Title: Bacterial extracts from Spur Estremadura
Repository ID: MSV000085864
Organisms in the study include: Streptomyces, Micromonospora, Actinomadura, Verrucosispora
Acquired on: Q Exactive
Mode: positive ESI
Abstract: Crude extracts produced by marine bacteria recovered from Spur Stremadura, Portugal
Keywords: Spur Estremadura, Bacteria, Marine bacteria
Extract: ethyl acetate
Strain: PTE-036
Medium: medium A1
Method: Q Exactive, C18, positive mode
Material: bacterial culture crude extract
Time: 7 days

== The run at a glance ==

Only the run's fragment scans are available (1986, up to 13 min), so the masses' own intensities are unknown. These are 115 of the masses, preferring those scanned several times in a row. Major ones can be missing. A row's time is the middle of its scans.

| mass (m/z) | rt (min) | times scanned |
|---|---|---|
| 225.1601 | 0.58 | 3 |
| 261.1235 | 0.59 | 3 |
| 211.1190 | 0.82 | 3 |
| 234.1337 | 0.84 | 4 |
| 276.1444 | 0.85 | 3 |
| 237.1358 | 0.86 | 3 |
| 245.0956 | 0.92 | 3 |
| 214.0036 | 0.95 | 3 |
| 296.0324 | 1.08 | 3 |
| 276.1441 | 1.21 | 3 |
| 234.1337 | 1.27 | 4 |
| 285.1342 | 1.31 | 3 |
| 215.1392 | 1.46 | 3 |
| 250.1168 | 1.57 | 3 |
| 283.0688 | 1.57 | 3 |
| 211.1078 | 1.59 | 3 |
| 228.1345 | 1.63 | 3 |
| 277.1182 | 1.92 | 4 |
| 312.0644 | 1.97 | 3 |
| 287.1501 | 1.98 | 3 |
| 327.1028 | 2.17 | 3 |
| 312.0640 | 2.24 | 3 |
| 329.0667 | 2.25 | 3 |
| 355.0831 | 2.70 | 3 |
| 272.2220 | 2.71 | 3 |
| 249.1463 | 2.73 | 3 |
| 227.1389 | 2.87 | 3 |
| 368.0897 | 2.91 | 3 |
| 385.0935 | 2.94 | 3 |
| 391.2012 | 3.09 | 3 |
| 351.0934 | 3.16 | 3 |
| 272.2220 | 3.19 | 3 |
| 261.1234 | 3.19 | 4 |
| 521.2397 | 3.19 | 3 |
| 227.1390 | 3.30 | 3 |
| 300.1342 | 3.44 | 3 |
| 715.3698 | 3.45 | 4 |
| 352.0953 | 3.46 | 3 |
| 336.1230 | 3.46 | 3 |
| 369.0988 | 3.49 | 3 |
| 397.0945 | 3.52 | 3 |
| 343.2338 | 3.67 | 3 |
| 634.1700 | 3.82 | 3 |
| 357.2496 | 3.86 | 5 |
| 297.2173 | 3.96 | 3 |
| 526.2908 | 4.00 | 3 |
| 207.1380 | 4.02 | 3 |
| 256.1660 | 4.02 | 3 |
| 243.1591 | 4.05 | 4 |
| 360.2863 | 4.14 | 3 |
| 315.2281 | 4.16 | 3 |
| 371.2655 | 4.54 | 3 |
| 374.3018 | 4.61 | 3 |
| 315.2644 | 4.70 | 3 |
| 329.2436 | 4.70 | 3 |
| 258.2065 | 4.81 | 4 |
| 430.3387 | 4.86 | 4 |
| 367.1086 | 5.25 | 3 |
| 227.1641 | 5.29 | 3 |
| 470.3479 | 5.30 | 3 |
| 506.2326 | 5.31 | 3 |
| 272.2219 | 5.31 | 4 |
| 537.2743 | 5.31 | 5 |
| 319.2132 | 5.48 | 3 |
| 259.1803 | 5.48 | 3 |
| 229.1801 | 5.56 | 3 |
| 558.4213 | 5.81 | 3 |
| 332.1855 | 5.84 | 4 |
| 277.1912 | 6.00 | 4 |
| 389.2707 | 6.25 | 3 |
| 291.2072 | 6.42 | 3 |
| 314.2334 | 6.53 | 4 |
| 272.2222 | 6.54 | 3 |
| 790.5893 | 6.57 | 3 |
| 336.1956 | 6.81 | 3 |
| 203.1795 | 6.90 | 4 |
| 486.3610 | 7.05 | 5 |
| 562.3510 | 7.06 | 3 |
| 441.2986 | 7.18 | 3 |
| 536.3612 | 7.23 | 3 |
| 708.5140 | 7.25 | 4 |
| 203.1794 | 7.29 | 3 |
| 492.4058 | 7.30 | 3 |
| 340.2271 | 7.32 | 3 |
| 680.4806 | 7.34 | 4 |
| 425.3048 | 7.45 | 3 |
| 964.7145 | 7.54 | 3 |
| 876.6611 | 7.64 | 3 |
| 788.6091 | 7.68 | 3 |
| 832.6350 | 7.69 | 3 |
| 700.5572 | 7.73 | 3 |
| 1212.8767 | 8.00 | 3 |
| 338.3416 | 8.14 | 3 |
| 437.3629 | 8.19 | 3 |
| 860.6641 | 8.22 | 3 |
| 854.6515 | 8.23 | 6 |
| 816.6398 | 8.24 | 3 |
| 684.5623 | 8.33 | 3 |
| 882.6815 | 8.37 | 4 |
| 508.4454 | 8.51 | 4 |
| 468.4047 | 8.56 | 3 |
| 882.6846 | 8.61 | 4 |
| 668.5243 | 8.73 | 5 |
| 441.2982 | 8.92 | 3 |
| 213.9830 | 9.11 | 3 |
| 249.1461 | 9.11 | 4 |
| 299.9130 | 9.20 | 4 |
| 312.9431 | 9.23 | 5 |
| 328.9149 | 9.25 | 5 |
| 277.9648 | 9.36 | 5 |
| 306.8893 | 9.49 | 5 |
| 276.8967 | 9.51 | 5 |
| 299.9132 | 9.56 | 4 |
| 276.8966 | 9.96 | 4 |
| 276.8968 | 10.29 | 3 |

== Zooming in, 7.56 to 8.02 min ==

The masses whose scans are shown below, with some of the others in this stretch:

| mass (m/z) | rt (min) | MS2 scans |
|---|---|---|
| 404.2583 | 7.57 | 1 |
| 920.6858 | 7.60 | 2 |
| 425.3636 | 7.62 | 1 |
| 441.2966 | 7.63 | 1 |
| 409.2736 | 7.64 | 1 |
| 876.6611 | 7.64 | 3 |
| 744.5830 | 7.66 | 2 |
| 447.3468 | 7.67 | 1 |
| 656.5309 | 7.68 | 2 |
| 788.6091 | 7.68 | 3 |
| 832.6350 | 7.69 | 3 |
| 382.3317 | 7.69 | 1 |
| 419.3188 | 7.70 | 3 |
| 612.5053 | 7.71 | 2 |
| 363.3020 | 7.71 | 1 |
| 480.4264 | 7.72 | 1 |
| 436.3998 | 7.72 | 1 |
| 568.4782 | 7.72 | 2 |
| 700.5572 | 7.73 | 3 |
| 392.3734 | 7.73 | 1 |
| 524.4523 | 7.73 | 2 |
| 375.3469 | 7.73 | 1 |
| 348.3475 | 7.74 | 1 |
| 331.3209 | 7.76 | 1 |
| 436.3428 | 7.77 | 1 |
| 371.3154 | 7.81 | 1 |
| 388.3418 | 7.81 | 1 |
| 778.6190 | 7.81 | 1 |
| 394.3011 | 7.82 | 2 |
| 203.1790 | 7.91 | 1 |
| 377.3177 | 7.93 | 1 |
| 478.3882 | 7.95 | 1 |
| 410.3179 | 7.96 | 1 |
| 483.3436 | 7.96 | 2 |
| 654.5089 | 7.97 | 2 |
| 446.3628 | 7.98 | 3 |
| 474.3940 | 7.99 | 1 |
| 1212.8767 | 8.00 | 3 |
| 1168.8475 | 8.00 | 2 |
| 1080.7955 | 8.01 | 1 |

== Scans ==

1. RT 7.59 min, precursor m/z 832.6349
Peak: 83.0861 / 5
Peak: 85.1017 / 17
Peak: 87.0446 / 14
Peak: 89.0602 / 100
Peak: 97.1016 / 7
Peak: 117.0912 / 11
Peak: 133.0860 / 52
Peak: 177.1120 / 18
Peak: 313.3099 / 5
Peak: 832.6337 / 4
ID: Likely formula C42H86O14 ([M+NH4]+, ion C42H90NO14+).
Assigned peaks:
  832.6337: C42H90NO14+ (precursor)
  313.3099: C20H41O2+
  177.1120: C8H17O4+
  133.0860: C6H13O3+
  117.0912: C6H13O2+
  97.1016: C7H13+
  89.0602: C4H9O2+
  87.0446: C4H7O2+
  85.1017: C6H13+
  83.0861: C6H11+

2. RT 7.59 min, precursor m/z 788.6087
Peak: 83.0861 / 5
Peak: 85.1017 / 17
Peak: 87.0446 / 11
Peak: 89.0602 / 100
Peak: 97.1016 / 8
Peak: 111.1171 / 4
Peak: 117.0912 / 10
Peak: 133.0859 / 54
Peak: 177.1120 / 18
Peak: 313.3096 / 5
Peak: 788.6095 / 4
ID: Tentatively CCCCCCCCCCCCCCCCOCCOCCOCCOCCOCCOCCOCCOCCOCCOCCOCCOCCO or a related isomer (C40H82O13, [M+NH4]+). Likely class: Organooxygen compounds.
Assigned peaks:
  788.6095: C40H86NO13+ (precursor)
  313.3096: C20H41O2+
  177.1120: C8H17O4+
  133.0859: C6H13O3+
  117.0912: C6H13O2+
  111.1171: C8H15+
  97.1016: C7H13+
  89.0602: C4H9O2+
  87.0446: C4H7O2+
  85.1017: C6H13+
  83.0861: C6H11+
Candidates for C40H82O13 [M+NH4]+, with the chance of each:
  CCCCCCCCCCCCCCCCOCCOCCOCCOCCOCCOCCOCCOCCOCCOCCOCCOCCO, p=0.38
  CCCCCCCCC(CCCCCC)COCCOCCOCCOCCOCCOCCOCCOCCOCCOCCOCCOCCO, p=0.05
  CCCCCCCCCCCCC(CC)COCCOCCOCCOCCOCCOCCOCCOCCOCCOCCOCCOCCO, p=0.04
  something else, p=0.53

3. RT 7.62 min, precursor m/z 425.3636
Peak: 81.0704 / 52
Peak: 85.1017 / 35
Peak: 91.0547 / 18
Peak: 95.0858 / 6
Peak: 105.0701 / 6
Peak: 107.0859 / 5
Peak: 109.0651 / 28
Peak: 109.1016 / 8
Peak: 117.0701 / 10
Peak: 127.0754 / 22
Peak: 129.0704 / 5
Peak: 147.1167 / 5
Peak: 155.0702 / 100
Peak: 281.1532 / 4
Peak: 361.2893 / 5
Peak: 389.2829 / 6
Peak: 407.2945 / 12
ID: Likely DINCH, CC(C)CCCCCCOC(=O)C1CCCCC1C(=O)OCCCCCCC(C)C (C26H48O4, [M+H]+). Likely class: Fatty Acyls.
Assigned peaks:
  155.0702: C8H11O3+
  147.1167: C11H15+
  129.0704: C10H9+
  127.0754: C7H11O2+
  117.0701: C9H9+
  109.1016: C8H13+
  109.0651: C7H9O+
  107.0859: C8H11+
  105.0701: C8H9+
  95.0858: C7H11+
  91.0547: C7H7+
  85.1017: C6H13+
  81.0704: C6H9+
Candidates for C26H48O4 [M+H]+, with the chance of each:
  DINCH, CC(C)CCCCCCOC(=O)C1CCCCC1C(=O)OCCCCCCC(C)C, p=0.77
  dinonyl cyclohexane-1,2-dicarboxylate, CCCCCCCCCOC(=O)C1CCCCC1C(=O)OCCCCCCCCC, p=0.04
  something else, p=0.19

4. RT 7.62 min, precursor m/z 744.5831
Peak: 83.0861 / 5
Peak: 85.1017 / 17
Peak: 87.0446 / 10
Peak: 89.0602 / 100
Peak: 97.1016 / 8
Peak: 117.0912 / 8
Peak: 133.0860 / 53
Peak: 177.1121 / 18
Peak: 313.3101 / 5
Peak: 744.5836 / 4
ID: Tentatively CCCCCCCCCCCCCCCCOCCOCCOCCOCCOCCOCCOCCOCCOCCOCCOCCO or a related isomer (C38H78O12, [M+NH4]+). Likely class: Organooxygen compounds.
Assigned peaks:
  744.5836: C38H82NO12+ (precursor)
  313.3101: C20H41O2+
  177.1121: C8H17O4+
  133.0860: C6H13O3+
  117.0912: C6H13O2+
  97.1016: C7H13+
  89.0602: C4H9O2+
  87.0446: C4H7O2+
  85.1017: C6H13+
  83.0861: C6H11+

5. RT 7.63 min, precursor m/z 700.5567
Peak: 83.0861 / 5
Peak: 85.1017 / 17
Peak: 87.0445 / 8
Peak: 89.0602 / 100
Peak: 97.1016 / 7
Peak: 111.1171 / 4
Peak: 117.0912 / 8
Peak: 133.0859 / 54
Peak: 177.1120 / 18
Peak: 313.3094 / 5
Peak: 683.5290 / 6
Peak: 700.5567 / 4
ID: Tentatively CCCCCCCCCCCCCCCCOCCOCCOCCOCCOCCOCCOCCOCCOCCOCCO or a related isomer (C36H74O11, [M+NH4]+).
Assigned peaks:
  700.5567: C36H78NO11+ (precursor)
  683.5290: C36H75O11+ loss of NH3
  313.3094: C20H41O2+
  177.1120: C8H17O4+
  133.0859: C6H13O3+
  117.0912: C6H13O2+
  111.1171: C8H15+
  97.1016: C7H13+
  89.0602: C4H9O2+
  87.0445: C4H7O2+
  85.1017: C6H13+
  83.0861: C6H11+

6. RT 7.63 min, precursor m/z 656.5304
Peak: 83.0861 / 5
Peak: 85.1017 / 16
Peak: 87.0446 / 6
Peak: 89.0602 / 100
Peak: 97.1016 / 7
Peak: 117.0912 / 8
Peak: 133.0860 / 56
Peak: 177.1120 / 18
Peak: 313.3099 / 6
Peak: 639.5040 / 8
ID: Tentatively CCCCCCCCCCCCCCCCOCCOCCOCCOCCOCCOCCOCCOCCOCCO or a related isomer (C34H70O10, [M+NH4]+). Likely class: Organooxygen compounds.
Assigned peaks:
  639.5040: C34H71O10+ loss of NH3
  313.3099: C20H41O2+
  117.0912: C6H13O2+
  97.1016: C7H13+
  87.0446: C4H7O2+
  85.1017: C6H13+
  83.0861: C6H11+

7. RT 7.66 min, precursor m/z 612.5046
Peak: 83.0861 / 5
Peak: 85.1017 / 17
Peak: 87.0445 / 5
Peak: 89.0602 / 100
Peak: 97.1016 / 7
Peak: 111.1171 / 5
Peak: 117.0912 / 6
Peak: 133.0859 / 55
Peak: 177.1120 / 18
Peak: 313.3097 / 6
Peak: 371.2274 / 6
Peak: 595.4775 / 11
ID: Tentatively CCCCCCCCCCCCCCCCOCCOCCOCCOCCOCCOCCOCCOCCO or a related isomer (C32H66O9, [M+NH4]+). Likely class: Organooxygen compounds.
Assigned peaks:
  595.4775: C32H67O9+ loss of NH3
  371.2274: C16H35O9+
  313.3097: C20H41O2+
  117.0912: C6H13O2+
  111.1171: C8H15+
  97.1016: C7H13+
  87.0445: C4H7O2+
  85.1017: C6H13+
  83.0861: C6H11+

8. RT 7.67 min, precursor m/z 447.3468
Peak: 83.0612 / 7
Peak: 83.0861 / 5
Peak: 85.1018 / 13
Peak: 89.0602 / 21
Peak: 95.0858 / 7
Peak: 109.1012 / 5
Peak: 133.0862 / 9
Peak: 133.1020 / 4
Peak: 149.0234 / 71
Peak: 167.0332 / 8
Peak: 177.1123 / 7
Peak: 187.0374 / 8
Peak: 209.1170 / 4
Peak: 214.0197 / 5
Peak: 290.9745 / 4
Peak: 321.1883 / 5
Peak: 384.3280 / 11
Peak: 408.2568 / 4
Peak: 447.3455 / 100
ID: Comes out with scan 3, and the two masses fit one molecule, C26H48O4, as [M+H]+ there and [M+Na]+ here. From this scan alone: Tentative composition C28H47O4+.
Assigned peaks:
  447.3455: C28H47O4+ (precursor)
  209.1170: C12H17O3+
  167.0332: C8H7O4+
  149.0234: C8H5O3+
  133.1020: C10H13+
  109.1012: C8H13+
  95.0858: C7H11+
  85.1018: C6H13+
  83.0861: C6H11+

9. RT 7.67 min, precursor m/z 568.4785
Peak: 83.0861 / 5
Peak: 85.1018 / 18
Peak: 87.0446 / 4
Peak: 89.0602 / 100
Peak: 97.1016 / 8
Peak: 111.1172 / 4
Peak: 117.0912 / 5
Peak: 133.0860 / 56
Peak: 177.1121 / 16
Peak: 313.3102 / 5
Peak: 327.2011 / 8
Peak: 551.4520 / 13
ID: Tentatively CCCCCCCCCCCCCCCCOCCOCCOCCOCCOCCOCCOCCO or a related isomer (C30H62O8, [M+NH4]+).
Assigned peaks:
  551.4520: C30H63O8+ loss of NH3
  327.2011: C14H31O8+
  117.0912: C6H13O2+
  111.1172: C8H15+
  97.1016: C7H13+
  87.0446: C4H7O2+
  85.1018: C6H13+
  83.0861: C6H11+

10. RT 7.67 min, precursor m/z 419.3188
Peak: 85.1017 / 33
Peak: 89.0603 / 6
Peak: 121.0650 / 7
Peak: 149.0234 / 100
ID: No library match. Tentative formulas, best first: C23H47O4S+, score 0.54. Top candidate: [M+H]+ of C23H46O4S. Under C23H47O4S+: assigned ions: 121.0650 C8H9O+, 85.1017 C6H13+.

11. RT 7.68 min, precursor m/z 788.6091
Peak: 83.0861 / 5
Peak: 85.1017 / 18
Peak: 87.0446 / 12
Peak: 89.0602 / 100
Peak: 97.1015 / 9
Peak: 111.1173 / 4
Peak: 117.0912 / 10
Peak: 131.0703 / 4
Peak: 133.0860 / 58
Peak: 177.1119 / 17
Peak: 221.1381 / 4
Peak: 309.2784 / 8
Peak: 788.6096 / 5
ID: Tentatively CCCCCCCCCCCCCCCCOCCOCCOCCOCCOCCOCCOCCOCCOCCOCCOCCOCCO or a related isomer (C40H82O13, [M+NH4]+).
Assigned peaks:
  788.6096: C40H86NO13+ (precursor)
  309.2784: C20H37O2+
  221.1381: C10H21O5+
  177.1119: C8H17O4+
  133.0860: C6H13O3+
  131.0703: C6H11O3+
  117.0912: C6H13O2+
  111.1173: C8H15+
  97.1015: C7H13+
  89.0602: C4H9O2+
  87.0446: C4H7O2+
  85.1017: C6H13+
  83.0861: C6H11+
Candidates for C40H82O13 [M+NH4]+, with the chance of each:
  CCCCCCCCCCCCCCCCOCCOCCOCCOCCOCCOCCOCCOCCOCCOCCOCCOCCO, p=0.38
  CCCCCCCCC(CCCCCC)COCCOCCOCCOCCOCCOCCOCCOCCOCCOCCOCCOCCO, p=0.05
  CCCCCCCCCCCCC(CC)COCCOCCOCCOCCOCCOCCOCCOCCOCCOCCOCCOCCO, p=0.04
  something else, p=0.53

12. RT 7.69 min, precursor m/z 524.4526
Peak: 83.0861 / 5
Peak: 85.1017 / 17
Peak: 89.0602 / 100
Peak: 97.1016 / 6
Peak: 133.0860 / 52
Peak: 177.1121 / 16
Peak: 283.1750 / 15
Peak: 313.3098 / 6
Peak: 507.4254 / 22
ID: Tentatively CCCCCCCCCCCCCCCCOCCOCCOCCOCCOCCOCCO or a related isomer (C28H58O7, [M+NH4]+).
Assigned peaks:
  507.4254: C28H59O7+ loss of NH3
  283.1750: C12H27O7+
  97.1016: C7H13+
  85.1017: C6H13+
  83.0861: C6H11+

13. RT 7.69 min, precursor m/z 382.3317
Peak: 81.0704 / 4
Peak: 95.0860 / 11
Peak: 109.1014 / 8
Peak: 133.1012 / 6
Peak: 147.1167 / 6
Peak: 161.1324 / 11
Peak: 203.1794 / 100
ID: Likely formula C23H40O3 ([M+NH4]+, ion C23H44NO3+).
Assigned peaks:
  203.1794: C15H23+
  161.1324: C12H17+
  147.1167: C11H15+
  133.1012: C10H13+
  109.1014: C8H13+
  95.0860: C7H11+
  81.0704: C6H9+

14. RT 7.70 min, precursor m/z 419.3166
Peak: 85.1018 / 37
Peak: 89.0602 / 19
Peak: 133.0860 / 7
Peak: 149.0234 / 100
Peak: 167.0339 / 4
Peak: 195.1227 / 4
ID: Likely Diisononyl phthalate, CC(C)CCCCCCOC(=O)c1ccccc1C(=O)OCCCCCCC(C)C or a close isomer (C26H42O4, [M+H]+). Likely class: Benzene and substituted derivatives.
Assigned peaks:
  167.0339: C8H7O4+
  149.0234: C8H5O3+
  85.1018: C6H13+
Candidates for C26H42O4 [M+H]+, with the chance of each:
  Diisononyl phthalate, CC(C)CCCCCCOC(=O)c1ccccc1C(=O)OCCCCCCC(C)C, p=0.31
  Bis(3,5,5-trimethylhexyl) phthalate, CC(CCOC(=O)c1ccccc1C(=O)OCCC(C)CC(C)(C)C)CC(C)(C)C, p=0.04
  something else, p=0.65

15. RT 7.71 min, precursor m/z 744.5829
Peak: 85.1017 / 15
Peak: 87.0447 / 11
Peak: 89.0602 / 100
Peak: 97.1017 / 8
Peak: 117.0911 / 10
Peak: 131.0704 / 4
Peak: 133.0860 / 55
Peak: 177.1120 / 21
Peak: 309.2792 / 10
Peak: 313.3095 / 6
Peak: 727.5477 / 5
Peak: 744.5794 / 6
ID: Tentatively CCCCCCCCCCCCCCCCOCCOCCOCCOCCOCCOCCOCCOCCOCCOCCOCCO or a related isomer (C38H78O12, [M+NH4]+).
Assigned peaks:
  744.5794: C38H82NO12+ (precursor)
  313.3095: C20H41O2+
  309.2792: C20H37O2+
  177.1120: C8H17O4+
  133.0860: C6H13O3+
  131.0704: C6H11O3+
  117.0911: C6H13O2+
  97.1017: C7H13+
  89.0602: C4H9O2+
  87.0447: C4H7O2+
  85.1017: C6H13+

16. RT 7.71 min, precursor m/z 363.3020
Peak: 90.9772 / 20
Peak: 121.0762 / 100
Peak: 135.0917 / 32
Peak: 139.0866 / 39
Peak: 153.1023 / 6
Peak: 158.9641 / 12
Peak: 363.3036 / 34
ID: Likely formula C22H38N2O2 ([M+H]+, ion C22H39N2O2+).
Assigned peaks:
  363.3036: C22H39N2O2+ (precursor)
  153.1023: C8H13N2O+
  139.0866: C7H11N2O+
  135.0917: C8H11N2+
  121.0762: C7H9N2+

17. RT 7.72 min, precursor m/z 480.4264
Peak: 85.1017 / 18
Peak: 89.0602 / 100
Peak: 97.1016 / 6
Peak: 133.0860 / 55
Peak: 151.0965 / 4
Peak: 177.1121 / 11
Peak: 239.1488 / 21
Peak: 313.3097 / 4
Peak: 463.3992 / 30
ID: Tentatively 2-[2-[2-[2-(2-hexadecoxyethoxy)ethoxy]ethoxy]ethoxy]ethanol, CCCCCCCCCCCCCCCCOCCOCCOCCOCCOCCO or a related isomer (C26H54O6, [M+NH4]+). Likely class: Organooxygen compounds.
Assigned peaks:
  463.3992: C26H55O6+ loss of NH3
  239.1488: C10H23O6+
  151.0965: C6H15O4+
  97.1016: C7H13+
  85.1017: C6H13+

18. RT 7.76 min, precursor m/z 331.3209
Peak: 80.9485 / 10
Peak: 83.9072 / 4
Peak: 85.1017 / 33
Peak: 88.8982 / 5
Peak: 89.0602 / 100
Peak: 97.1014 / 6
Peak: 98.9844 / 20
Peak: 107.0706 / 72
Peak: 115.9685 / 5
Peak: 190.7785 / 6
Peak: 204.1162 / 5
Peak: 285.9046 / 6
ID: Likely formula C20H42O3 ([M+H]+, ion C20H43O3+).
Assigned peaks:
  107.0706: C4H11O3+
  97.1014: C7H13+
  85.1017: C6H13+
Candidates for C20H42O3 [M+H]+, with the chance of each:
  2-(2-hexadecoxyethoxy)ethanol, CCCCCCCCCCCCCCCCOCCOCCO, p=0.46
  1-O-hexadecyl-2-O-methyl-glycerol, CCCCCCCCCCCCCCCCOCC(CO)OC, p=0.06
  something else, p=0.48

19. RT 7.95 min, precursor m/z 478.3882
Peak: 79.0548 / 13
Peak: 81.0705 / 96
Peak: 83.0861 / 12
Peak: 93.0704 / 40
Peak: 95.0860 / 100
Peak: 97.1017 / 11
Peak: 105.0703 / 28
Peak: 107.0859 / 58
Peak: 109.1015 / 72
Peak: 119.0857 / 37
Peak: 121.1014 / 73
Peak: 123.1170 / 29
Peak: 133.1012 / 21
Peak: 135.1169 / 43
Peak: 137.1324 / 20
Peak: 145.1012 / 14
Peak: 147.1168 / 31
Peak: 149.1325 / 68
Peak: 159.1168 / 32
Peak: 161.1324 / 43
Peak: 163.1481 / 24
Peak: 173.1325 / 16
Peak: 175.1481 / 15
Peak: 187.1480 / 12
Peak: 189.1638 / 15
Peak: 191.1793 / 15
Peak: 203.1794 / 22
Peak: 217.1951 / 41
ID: Ion formula C29H52NO4+; adduct and structure open.
Assigned peaks:
  217.1951: C16H25+
  203.1794: C15H23+
  191.1793: C14H23+
  189.1638: C14H21+
  187.1480: C14H19+
  175.1481: C13H19+
  173.1325: C13H17+
  163.1481: C12H19+
  161.1324: C12H17+
  159.1168: C12H15+
  149.1325: C11H17+
  147.1168: C11H15+
  145.1012: C11H13+
  137.1324: C10H17+
  135.1169: C10H15+
  133.1012: C10H13+
  123.1170: C9H15+
  121.1014: C9H13+
  119.0857: C9H11+
  109.1015: C8H13+
  107.0859: C8H11+
  105.0703: C8H9+
  97.1017: C7H13+
  95.0860: C7H11+
  93.0704: C7H9+
  83.0861: C6H11+
  81.0705: C6H9+
  79.0548: C6H7+

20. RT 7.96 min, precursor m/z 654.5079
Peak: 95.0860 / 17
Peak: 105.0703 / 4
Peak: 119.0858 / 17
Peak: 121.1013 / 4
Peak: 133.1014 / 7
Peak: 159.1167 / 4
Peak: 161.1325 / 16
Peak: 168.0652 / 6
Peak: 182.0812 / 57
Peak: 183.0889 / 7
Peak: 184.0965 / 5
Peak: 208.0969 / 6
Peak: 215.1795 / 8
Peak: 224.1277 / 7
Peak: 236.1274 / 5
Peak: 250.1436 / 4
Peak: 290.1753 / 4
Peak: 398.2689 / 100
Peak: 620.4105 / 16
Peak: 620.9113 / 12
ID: Likely formula C41H67NO5 ([M+H]+, ion C41H68NO5+).
Assigned peaks:
  398.2689: C25H36NO3+
  290.1753: C17H24NO3+
  250.1436: C14H20NO3+
  236.1274: C13H18NO3+
  224.1277: C12H18NO3+
  215.1795: C16H23+
  208.0969: C11H14NO3+
  184.0965: C9H14NO3+
  182.0812: C9H12NO3+
  168.0652: C8H10NO3+
  161.1325: C12H17+
  159.1167: C12H15+
  133.1014: C10H13+
  121.1013: C9H13+
  119.0858: C9H11+
  105.0703: C8H9+
  95.0860: C7H11+

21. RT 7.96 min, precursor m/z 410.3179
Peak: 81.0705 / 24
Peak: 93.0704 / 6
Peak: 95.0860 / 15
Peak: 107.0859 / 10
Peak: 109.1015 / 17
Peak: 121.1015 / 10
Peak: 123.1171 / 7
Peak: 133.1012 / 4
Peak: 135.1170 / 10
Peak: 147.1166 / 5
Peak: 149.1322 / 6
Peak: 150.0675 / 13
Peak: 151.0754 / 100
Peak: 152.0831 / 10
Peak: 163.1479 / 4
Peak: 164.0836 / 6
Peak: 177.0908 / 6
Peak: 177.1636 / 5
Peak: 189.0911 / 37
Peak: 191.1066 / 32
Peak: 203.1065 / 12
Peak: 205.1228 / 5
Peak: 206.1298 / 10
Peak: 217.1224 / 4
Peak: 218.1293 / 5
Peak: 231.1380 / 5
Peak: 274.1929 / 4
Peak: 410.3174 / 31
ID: Precursor ion composition C28H42O2+; no structure assigned.
Assigned peaks:
  410.3174: C28H42O2+ (precursor)
  231.1380: C15H19O2+ loss of C13H23
  217.1224: C14H17O2+ loss of C14H25
  206.1298: C13H18O2+•
  205.1228: C13H17O2+
  203.1065: C13H15O2+
  191.1066: C12H15O2+
  189.0911: C12H13O2+
  177.1636: C13H21+
  177.0908: C11H13O2+
  163.1479: C12H19+
  151.0754: C9H11O2+
  150.0675: C9H10O2+•
  149.1322: C11H17+
  147.1166: C11H15+
  135.1170: C10H15+
  133.1012: C10H13+
  123.1171: C9H15+
  121.1015: C9H13+
  109.1015: C8H13+
  107.0859: C8H11+
  95.0860: C7H11+
  93.0704: C7H9+
  81.0705: C6H9+

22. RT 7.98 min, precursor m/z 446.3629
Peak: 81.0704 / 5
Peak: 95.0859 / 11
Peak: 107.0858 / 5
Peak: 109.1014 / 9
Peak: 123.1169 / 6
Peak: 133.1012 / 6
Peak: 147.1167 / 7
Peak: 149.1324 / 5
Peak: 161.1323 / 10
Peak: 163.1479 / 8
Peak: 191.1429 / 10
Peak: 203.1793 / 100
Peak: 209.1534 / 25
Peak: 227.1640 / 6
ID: Likely formula C28H44O3 ([M+NH4]+, ion C28H48NO3+).
Assigned peaks:
  227.1640: C13H23O3+
  209.1534: C13H21O2+
  203.1793: C15H23+
  191.1429: C13H19O+
  163.1479: C12H19+
  161.1323: C12H17+
  149.1324: C11H17+
  147.1167: C11H15+
  133.1012: C10H13+
  123.1169: C9H15+
  109.1014: C8H13+
  107.0858: C8H11+
  95.0859: C7H11+
  81.0704: C6H9+

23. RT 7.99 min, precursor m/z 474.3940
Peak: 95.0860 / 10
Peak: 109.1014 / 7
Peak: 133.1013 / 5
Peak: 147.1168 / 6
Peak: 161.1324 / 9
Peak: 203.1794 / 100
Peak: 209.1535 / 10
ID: Likely formula C30H48O3 ([M+NH4]+, ion C30H52NO3+).
Assigned peaks:
  209.1535: C13H21O2+
  203.1794: C15H23+
  161.1324: C12H17+
  147.1168: C11H15+
  133.1013: C10H13+
  109.1014: C8H13+
  95.0860: C7H11+

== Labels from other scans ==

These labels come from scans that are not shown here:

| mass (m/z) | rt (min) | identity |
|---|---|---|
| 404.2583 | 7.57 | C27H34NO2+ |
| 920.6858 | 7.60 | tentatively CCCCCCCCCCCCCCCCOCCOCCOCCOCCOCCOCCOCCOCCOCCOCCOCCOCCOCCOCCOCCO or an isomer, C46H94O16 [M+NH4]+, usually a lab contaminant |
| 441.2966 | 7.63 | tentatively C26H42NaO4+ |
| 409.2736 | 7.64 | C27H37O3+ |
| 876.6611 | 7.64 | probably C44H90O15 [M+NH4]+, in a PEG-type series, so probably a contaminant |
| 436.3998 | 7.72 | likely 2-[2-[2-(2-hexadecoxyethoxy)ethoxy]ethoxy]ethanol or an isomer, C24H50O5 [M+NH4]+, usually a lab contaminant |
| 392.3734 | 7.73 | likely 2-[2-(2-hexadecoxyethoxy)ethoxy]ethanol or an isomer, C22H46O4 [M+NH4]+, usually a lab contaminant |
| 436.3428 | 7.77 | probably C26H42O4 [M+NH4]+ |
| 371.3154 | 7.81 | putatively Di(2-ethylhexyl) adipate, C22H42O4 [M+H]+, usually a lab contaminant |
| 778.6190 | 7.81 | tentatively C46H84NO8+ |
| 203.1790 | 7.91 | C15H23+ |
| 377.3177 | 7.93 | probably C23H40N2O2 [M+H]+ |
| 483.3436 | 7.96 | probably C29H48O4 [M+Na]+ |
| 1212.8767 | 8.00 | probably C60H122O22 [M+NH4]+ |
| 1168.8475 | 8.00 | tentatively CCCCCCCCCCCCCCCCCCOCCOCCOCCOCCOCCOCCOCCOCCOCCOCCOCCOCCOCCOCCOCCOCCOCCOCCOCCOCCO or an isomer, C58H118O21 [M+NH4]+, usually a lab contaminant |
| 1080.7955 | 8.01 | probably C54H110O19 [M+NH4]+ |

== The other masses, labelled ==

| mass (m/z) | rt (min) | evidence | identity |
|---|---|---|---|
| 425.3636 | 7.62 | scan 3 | likely DINCH, C26H48O4 [M+H]+, usually a lab contaminant |
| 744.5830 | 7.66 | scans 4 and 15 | tentatively CCCCCCCCCCCCCCCCOCCOCCOCCOCCOCCOCCOCCOCCOCCOCCOCCO or an isomer, C38H78O12 [M+NH4]+, usually a lab contaminant |
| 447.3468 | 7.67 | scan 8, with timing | tentatively C28H47O4+, though it may just be [M+Na]+ of the molecule that gives 425.3636 (likely DINCH), usually a lab contaminant |
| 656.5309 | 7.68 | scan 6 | tentatively CCCCCCCCCCCCCCCCOCCOCCOCCOCCOCCOCCOCCOCCOCCO or an isomer, C34H70O10 [M+NH4]+, usually a lab contaminant |
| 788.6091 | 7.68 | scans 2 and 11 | tentatively CCCCCCCCCCCCCCCCOCCOCCOCCOCCOCCOCCOCCOCCOCCOCCOCCOCCO or an isomer, C40H82O13 [M+NH4]+, usually a lab contaminant |
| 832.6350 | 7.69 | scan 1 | probably C42H86O14 [M+NH4]+, in a PEG-type series, so probably a contaminant |
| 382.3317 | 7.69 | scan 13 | probably C23H40O3 [M+NH4]+ |
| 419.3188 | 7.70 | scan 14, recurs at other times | likely Diisononyl phthalate or an isomer, C26H42O4 [M+H]+, usually a lab contaminant (perhaps background, or a peak's tail) |
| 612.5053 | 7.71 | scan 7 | tentatively CCCCCCCCCCCCCCCCOCCOCCOCCOCCOCCOCCOCCOCCO or an isomer, C32H66O9 [M+NH4]+, usually a lab contaminant |
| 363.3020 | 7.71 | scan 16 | probably C22H38N2O2 [M+H]+ |
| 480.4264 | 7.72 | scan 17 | tentatively 2-[2-[2-[2-(2-hexadecoxyethoxy)ethoxy]ethoxy]ethoxy]ethanol or an isomer, C26H54O6 [M+NH4]+, usually a lab contaminant |
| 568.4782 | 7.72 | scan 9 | tentatively CCCCCCCCCCCCCCCCOCCOCCOCCOCCOCCOCCOCCO or an isomer, C30H62O8 [M+NH4]+, usually a lab contaminant |
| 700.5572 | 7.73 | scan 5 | tentatively CCCCCCCCCCCCCCCCOCCOCCOCCOCCOCCOCCOCCOCCOCCOCCO or an isomer, C36H74O11 [M+NH4]+, usually a lab contaminant |
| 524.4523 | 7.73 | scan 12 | tentatively CCCCCCCCCCCCCCCCOCCOCCOCCOCCOCCOCCO or an isomer, C28H58O7 [M+NH4]+, usually a lab contaminant |
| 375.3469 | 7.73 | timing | probably [M+H]+ of the molecule that gives 392.3734 (likely 2-[2-(2-hexadecoxyethoxy)ethoxy]ethanol or an isomer), usually a lab contaminant |
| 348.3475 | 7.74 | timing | probably [M+NH4]+ of the molecule that gives 331.3209 (C20H42O3) |
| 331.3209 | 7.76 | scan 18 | probably C20H42O3 [M+H]+ |
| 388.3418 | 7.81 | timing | probably [M+NH4]+ of the molecule that gives 371.3154 (putatively Di(2-ethylhexyl) adipate), usually a lab contaminant |
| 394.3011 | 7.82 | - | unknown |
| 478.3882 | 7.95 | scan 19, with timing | probably [M+NH4]+ of the molecule that gives 483.3436 (C29H48O4) |
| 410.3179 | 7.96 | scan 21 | C28H42O2+ |
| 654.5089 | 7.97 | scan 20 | probably C41H67NO5 [M+H]+ |
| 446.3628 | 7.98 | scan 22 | probably C28H44O3 [M+NH4]+ |
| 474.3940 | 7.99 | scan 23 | probably C30H48O3 [M+NH4]+ |

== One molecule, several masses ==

- At 7.73 min, 2 masses probably come from one molecule, likely 2-[2-(2-hexadecoxyethoxy)ethoxy]ethanol or an isomer (C22H46O4), usually a lab contaminant: 392.3734 [M+NH4]+ and 375.3469 [M+H]+.
- At 7.76 min, 2 masses probably come from one molecule, C20H42O3: 331.3209 [M+H]+ and 348.3475 [M+NH4]+.
- At 7.81 min, 2 masses probably come from one molecule, putatively Di(2-ethylhexyl) adipate (C22H42O4), usually a lab contaminant: 371.3154 [M+H]+ and 388.3418 [M+NH4]+.
- At 7.96 min, 2 masses probably come from one molecule, C29H48O4: 483.3436 [M+Na]+ and 478.3882 [M+NH4]+.